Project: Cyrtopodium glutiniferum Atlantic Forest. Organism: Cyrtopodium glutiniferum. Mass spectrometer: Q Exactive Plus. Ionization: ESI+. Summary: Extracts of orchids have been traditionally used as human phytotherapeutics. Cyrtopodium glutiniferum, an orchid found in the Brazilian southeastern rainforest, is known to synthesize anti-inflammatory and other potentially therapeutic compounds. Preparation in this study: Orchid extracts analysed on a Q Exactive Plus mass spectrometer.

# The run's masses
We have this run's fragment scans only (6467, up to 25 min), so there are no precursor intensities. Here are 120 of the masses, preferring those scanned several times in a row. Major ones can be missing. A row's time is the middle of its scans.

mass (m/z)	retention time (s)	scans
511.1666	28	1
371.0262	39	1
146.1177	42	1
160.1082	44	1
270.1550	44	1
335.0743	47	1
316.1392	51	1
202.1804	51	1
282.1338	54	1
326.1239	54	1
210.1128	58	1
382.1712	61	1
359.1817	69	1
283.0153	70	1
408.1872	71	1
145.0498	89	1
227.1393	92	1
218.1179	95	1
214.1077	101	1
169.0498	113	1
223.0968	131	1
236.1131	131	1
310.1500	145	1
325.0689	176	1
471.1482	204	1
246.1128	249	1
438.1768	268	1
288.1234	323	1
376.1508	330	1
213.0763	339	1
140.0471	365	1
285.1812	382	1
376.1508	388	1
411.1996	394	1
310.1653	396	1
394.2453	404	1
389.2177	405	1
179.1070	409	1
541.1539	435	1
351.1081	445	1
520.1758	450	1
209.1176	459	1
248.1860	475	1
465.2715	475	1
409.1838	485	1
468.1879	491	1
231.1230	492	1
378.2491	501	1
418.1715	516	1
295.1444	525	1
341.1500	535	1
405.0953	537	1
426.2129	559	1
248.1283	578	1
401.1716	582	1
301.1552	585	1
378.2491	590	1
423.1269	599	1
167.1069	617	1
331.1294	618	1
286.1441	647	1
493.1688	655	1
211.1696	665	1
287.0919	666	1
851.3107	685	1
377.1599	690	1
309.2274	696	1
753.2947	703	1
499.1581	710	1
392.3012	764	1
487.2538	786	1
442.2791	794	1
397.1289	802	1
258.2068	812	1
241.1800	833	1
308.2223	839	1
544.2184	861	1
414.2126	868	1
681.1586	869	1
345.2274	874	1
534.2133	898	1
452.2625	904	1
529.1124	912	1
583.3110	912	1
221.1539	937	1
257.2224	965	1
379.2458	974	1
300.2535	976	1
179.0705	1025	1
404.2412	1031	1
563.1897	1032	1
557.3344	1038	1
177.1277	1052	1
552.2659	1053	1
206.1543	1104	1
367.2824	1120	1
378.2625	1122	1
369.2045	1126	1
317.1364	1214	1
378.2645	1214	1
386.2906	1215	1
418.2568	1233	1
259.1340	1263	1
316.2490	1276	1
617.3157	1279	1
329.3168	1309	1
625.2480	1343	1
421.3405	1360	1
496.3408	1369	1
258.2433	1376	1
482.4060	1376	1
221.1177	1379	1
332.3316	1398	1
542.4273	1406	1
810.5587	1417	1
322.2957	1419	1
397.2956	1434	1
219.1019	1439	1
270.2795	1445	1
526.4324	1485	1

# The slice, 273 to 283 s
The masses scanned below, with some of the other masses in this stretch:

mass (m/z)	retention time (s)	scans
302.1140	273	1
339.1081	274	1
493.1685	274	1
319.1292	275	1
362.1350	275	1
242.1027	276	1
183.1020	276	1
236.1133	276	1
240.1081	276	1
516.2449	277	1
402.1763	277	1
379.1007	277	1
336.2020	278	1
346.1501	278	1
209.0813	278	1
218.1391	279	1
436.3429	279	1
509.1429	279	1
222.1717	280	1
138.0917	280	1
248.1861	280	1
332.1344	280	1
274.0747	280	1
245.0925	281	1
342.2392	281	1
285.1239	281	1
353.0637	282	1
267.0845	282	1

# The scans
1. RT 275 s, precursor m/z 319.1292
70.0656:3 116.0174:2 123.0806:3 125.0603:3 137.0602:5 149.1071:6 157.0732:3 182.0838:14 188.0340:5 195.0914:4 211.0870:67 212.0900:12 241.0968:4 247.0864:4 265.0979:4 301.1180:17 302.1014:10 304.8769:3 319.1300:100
Tentative formulas, best first: C16H19N2O5+, score 0.91. Top candidate: [M+H]+ of C16H18N2O5. If C16H19N2O5+: assigned product ions: 265.0979 C16H13N2O2+, 211.0870 C13H11N2O+, 149.1071 C9H13N2+, 137.0602 C8H9O2+, 125.0603 C7H9O2+, 123.0806 C8H11O+, 70.0656 C4H8N+. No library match.

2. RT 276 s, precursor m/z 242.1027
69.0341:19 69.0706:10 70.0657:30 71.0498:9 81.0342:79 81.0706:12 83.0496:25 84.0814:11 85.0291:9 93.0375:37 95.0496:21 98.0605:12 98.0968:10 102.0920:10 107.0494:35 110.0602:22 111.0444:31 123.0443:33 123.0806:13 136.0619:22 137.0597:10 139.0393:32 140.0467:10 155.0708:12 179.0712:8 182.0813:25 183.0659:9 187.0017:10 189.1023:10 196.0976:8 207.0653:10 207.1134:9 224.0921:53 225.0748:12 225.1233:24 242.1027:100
C11H16NO5+; most likely C11H15NO5 as [M+H]+. No structure assigned.
Annotated peaks: 242.1027 = C11H16NO5+ precursor; 224.0921 = C11H14NO4+ (H2O lost); 207.0653 = C11H11O4+ (H2O + NH3 lost); 196.0976 = C10H14NO3+ (CH2O2 lost); 183.0659 = C9H11O4+ (C2H5NO lost); 182.0813 = C9H12NO3+ (C2H4O2 lost); 179.0712 = C10H11O3+ (CH5NO2 lost); 155.0708 = C8H11O3+ (C3H5NO2 lost); 140.0467 = C7H8O3+•; 139.0393 = C7H7O3+; 137.0597 = C8H9O2+; 136.0619 = C4H10NO4+; 123.0806 = C8H11O+; 123.0443 = C7H7O2+; 111.0444 = C6H7O2+; 110.0602 = C6H8NO+; 107.0494 = C7H7O+; 102.0920 = C5H12NO+; 98.0968 = C6H12N+; 98.0605 = C5H8NO+; 95.0496 = C6H7O+; 85.0291 = C4H5O2+; 84.0814 = C5H10N+; 83.0496 = C5H7O+; 81.0706 = C6H9+; 81.0342 = C5H5O+; 71.0498 = C4H7O+; 70.0657 = C4H8N+; 69.0706 = C5H9+; 69.0341 = C4H5O+

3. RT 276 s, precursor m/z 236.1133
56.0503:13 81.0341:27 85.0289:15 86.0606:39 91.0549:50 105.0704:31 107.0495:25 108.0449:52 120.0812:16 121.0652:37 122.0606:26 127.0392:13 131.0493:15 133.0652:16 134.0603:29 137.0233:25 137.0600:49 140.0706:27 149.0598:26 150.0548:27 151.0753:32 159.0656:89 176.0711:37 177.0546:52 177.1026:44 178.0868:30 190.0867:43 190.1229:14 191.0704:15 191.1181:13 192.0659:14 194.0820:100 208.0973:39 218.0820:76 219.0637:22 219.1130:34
Composition C9H18NO6+; not identified further. This scan alone may not settle the call.

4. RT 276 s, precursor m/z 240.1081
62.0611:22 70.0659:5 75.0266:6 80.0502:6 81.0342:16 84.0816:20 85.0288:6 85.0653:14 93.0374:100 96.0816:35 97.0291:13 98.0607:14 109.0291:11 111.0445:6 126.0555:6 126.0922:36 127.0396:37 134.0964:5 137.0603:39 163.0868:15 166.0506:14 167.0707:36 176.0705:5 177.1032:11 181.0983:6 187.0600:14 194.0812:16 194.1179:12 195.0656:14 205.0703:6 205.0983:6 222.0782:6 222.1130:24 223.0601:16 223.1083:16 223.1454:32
Fragments with one fitting formula: 96.0816 C6H10N+, 70.0659 C4H8N+. Formula: undetermined. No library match.

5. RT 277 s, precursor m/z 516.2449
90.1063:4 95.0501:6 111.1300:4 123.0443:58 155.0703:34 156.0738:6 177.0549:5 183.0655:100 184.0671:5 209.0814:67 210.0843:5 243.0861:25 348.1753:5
Ion formula probably C24H38NO11+.
Annotated peaks: 209.0814 = C11H13O4+; 183.0655 = C9H11O4+; 177.0549 = C10H9O3+; 155.0703 = C8H11O3+; 123.0443 = C7H7O2+; 95.0501 = C6H7O+

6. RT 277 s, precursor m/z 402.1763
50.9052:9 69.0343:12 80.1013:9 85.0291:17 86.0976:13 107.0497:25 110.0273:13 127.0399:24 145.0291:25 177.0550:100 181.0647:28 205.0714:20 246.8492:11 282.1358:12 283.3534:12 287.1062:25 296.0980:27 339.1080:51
Ion formula probably C18H28NO9+.
Possible structures for C18H24O9 [M+NH4]+ (probability): CCOC1OC(CO)C(OC(=O)C=Cc2ccc(O)c(OC)c2)C(O)C1O (0.11); other (0.89)
Annotated peaks: 282.1358 = C14H20NO5+; 205.0714 = C8H13O6+; 177.0550 = C10H9O3+; 145.0291 = C9H5O2+; 127.0399 = C6H7O3+; 107.0497 = C7H7O+; 85.0291 = C4H5O2+; 69.0343 = C4H5O+

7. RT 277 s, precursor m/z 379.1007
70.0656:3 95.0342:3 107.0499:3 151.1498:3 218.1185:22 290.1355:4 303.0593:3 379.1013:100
Fragments with one fitting formula: 107.0499 C7H7O+, 70.0656 C4H8N+. Formula: undetermined. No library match.

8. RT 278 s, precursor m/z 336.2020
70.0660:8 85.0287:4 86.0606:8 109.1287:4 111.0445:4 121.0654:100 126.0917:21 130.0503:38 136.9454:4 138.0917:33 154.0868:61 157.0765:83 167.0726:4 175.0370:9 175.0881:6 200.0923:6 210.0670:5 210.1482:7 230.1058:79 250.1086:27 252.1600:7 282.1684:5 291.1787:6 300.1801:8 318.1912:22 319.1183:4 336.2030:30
Fragments with one fitting formula: 157.0765 C10H9N2+, 130.0503 C5H8NO3+, 126.0917 C7H12NO+, 121.0654 C8H9O+, 86.0606 C4H8NO+. Formula: undetermined. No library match.

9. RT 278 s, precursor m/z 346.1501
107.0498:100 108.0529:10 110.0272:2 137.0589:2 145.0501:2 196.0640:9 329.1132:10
C15H24NO8+; most likely C15H20O8 as [M+NH4]+. No structure assigned. This scan alone may not settle the call.
Annotated peaks: 107.0498 = C7H7O+

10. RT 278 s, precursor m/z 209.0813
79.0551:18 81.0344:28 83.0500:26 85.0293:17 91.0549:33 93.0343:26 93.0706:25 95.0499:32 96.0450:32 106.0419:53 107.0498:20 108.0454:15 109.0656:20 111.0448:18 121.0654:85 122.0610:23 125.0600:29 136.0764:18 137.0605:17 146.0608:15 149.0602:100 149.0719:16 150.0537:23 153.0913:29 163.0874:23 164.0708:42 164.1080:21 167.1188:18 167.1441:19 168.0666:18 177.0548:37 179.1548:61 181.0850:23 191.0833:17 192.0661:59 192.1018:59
C11H13O4+; most likely C11H12O4 as [M+H]+. No structure assigned.
Annotated peaks: 177.0548 = C10H9O3+ (CH4O lost); 153.0913 = C9H13O2+ (C2O2 lost); 149.0602 = C9H9O2+ (C2H4O2 lost); 137.0605 = C8H9O2+ (C3H4O2 lost); 125.0600 = C7H9O2+ (C4H4O2 lost); 121.0654 = C8H9O+ (C3H4O3 lost); 111.0448 = C6H7O2+ (C5H6O2 lost); 109.0656 = C7H9O+; 107.0498 = C7H7O+; 106.0419 = C7H6O+•; 95.0499 = C6H7O+; 93.0706 = C7H9+; 93.0343 = C6H5O+; 91.0549 = C7H7+; 85.0293 = C4H5O2+; 83.0500 = C5H7O+; 81.0344 = C5H5O+; 79.0551 = C6H7+

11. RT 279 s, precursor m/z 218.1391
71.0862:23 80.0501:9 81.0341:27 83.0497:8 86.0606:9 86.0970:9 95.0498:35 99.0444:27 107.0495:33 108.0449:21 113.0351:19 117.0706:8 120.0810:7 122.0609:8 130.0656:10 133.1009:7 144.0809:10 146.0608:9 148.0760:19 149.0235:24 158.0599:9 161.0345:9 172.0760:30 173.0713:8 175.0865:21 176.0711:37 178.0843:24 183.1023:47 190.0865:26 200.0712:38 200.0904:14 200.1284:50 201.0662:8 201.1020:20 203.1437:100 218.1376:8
Ion formula probably C10H20NO4+.

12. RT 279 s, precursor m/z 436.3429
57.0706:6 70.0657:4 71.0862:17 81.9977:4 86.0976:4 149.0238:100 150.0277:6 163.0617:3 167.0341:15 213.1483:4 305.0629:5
C26H46NO4+; most likely C26H42O4 as [M+NH4]+. No structure assigned.
Annotated peaks: 167.0341 = C8H7O4+; 149.0238 = C8H5O3+; 71.0862 = C5H11+; 57.0706 = C4H9+

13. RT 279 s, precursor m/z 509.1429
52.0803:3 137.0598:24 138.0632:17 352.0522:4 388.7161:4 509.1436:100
Level 4: C20H20F3N8O3P | [M+H]+.

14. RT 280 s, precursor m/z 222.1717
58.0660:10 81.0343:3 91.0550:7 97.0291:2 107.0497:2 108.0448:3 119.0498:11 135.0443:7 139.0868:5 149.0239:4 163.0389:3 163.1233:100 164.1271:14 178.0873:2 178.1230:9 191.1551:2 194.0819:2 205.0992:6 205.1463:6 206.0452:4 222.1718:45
Ion formula probably C11H20N5+. This spectrum alone may not be enough to confirm it.
Annotated peaks: 222.1718 = C11H20N5+ precursor; 205.1463 = C11H17N4+ (NH3 lost); 163.1233 = C10H15N2+ (CH5N3 lost); 91.0550 = C7H7+; 58.0660 = C3H8N+

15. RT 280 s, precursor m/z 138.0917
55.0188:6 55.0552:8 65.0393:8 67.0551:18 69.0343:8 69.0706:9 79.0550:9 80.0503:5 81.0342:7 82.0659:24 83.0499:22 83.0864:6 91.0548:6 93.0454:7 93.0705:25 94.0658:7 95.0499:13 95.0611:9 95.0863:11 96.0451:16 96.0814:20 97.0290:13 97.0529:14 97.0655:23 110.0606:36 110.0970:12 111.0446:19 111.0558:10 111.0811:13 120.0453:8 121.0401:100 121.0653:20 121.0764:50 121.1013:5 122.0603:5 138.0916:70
Composition C8H12NO+; not identified further.
Annotated peaks: 138.0916 = C8H12NO+ precursor; 122.0603 = C7H8NO+ (CH4 lost); 121.0653 = C8H9O+ (NH3 lost); 111.0811 = C7H11O+ (HCN lost); 110.0970 = C7H12N+ (CO lost); 110.0606 = C6H8NO+ (C2H4 lost); 97.0655 = C6H9O+ (C2H3N lost); 96.0814 = C6H10N+ (C2H2O lost); 96.0451 = C5H6NO+ (C3H6 lost); 95.0863 = C7H11+ (HNCO lost); 95.0499 = C6H7O+ (C2H5N lost); 94.0658 = C6H8N+ (C2H4O lost); 93.0705 = C7H9+ (CH3NO lost); 91.0548 = C7H7+ (CH5NO lost); 83.0864 = C6H11+ (C2HNO lost); 83.0499 = C5H7O+ (C3H5N lost); 82.0659 = C5H8N+ (C3H4O lost); 81.0342 = C5H5O+ (C3H7N lost); 80.0503 = C5H6N+ (C3H6O lost); 79.0550 = C6H7+ (C2H5NO lost); 69.0706 = C5H9+ (C3H3NO lost); 69.0343 = C4H5O+ (C4H7N lost); 67.0551 = C5H7+ (C3H5NO lost); 65.0393 = C5H5+ (C3H7NO lost); 55.0552 = C4H7+ (C4H5NO lost); 55.0188 = C3H3O+ (C5H9N lost)

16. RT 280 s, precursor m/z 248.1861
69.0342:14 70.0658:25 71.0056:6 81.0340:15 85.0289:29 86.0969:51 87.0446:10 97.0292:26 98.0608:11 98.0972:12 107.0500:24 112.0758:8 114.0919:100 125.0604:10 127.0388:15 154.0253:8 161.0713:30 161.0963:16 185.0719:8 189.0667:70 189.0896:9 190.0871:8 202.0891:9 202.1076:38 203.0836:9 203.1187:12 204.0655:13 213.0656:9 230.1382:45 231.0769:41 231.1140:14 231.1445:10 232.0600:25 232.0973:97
Ion formula probably C12H26NO4+. Some main peaks are unassigned, so the spectrum may be mixed.

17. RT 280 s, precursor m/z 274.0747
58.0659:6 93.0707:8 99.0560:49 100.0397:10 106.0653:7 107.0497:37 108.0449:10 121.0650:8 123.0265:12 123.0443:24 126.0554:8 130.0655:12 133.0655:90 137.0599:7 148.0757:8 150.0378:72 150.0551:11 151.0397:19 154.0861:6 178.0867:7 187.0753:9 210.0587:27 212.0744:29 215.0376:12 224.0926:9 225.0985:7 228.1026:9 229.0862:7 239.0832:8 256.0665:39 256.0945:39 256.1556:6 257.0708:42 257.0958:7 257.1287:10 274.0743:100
Ion formula probably C11H16NO5S+.
Annotated peaks: 274.0743 = C11H16NO5S+ precursor; 224.0926 = C11H14NO4+ (H2OS lost); 215.0376 = C9H11O4S+ (C2H5NO lost); 212.0744 = C10H14NO2S+ (CH2O3 lost); 210.0587 = C10H12NO2S+ (CH2O2 + H2O lost); 178.0867 = C10H12NO2+ (CH4O3S lost); 154.0861 = C8H12NO2+; 150.0551 = C8H8NO2+; 150.0378 = C8H8NS+; 148.0757 = C9H10NO+; 137.0599 = C8H9O2+; 133.0655 = C9H9O+; 130.0655 = C9H8N+; 126.0554 = C6H8NO2+; 123.0443 = C7H7O2+; 123.0265 = C7H7S+; 121.0650 = C8H9O+; 108.0449 = C6H6NO+; 107.0497 = C7H7O+; 106.0653 = C7H8N+; 100.0397 = C4H6NO2+; 93.0707 = C7H9+; 58.0659 = C3H8N+

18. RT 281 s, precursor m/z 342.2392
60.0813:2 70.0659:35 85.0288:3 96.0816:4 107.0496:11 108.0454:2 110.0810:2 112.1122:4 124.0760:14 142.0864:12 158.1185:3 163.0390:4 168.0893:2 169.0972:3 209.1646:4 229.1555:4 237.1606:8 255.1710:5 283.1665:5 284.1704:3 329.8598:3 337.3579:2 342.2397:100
Mass differences fit C3H9N to 283.1665. Fragments with one fitting formula: 158.1185 C8H16NO2+, 124.0760 C7H10NO+, 112.1122 C7H14N+, 107.0496 C7H7O+, 96.0816 C6H10N+, 85.0288 C4H5O2+, 60.0813 C3H10N+. Formula: undetermined. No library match.

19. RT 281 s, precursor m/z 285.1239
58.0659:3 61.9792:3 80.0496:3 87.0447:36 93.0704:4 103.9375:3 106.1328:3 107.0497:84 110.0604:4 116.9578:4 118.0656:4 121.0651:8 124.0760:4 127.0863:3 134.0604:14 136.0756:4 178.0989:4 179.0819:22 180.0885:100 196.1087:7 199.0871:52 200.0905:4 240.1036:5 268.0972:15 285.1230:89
Mass differences fit NH3 to 268.0972. Fragments with one fitting formula: 134.0604 C8H8NO+, 121.0651 C8H9O+, 107.0497 C7H7O+, 87.0447 C4H7O2+. Formula: undetermined. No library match.

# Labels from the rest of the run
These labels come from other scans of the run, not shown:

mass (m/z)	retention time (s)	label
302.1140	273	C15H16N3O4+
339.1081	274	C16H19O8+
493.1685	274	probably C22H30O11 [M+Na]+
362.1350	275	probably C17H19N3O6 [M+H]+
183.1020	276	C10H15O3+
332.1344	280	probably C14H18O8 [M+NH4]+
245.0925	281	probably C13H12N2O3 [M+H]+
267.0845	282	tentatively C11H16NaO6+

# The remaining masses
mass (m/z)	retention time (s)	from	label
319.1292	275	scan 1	unknown
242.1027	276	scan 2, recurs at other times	probably C11H15NO5 [M+H]+ (perhaps background, or a peak's tail)
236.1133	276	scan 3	probably C9H18NO6+
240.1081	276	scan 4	unknown
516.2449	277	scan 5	tentatively C24H38NO11+
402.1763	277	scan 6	tentatively C18H28NO9+
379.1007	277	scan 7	unknown
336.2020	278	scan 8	unknown
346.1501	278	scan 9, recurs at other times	probably C15H20O8 [M+NH4]+ (perhaps background, or a peak's tail)
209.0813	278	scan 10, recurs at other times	probably C11H12O4 [M+H]+ (perhaps background, or a peak's tail)
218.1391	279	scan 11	tentatively C10H20NO4+
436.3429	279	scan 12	probably C26H42O4 [M+NH4]+
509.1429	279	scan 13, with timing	probably C20H20F3N8O3P [M+H]+, though it may just be [M+K]+ of the molecule that gives 493.1685 (C22H30O11)
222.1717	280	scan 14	tentatively C11H20N5+
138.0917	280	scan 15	C8H12NO+
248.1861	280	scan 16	tentatively C12H26NO4+ (the spectrum may be mixed)
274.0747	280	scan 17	tentatively C11H16NO5S+
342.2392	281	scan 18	unknown
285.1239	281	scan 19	unknown
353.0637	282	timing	probably [M+K]+ of the molecule that gives 332.1344 (C14H18O8)

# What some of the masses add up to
- At 280 s, 2 masses probably come from one molecule, C14H18O8: 332.1344 [M+NH4]+ and 353.0637 [M+K]+.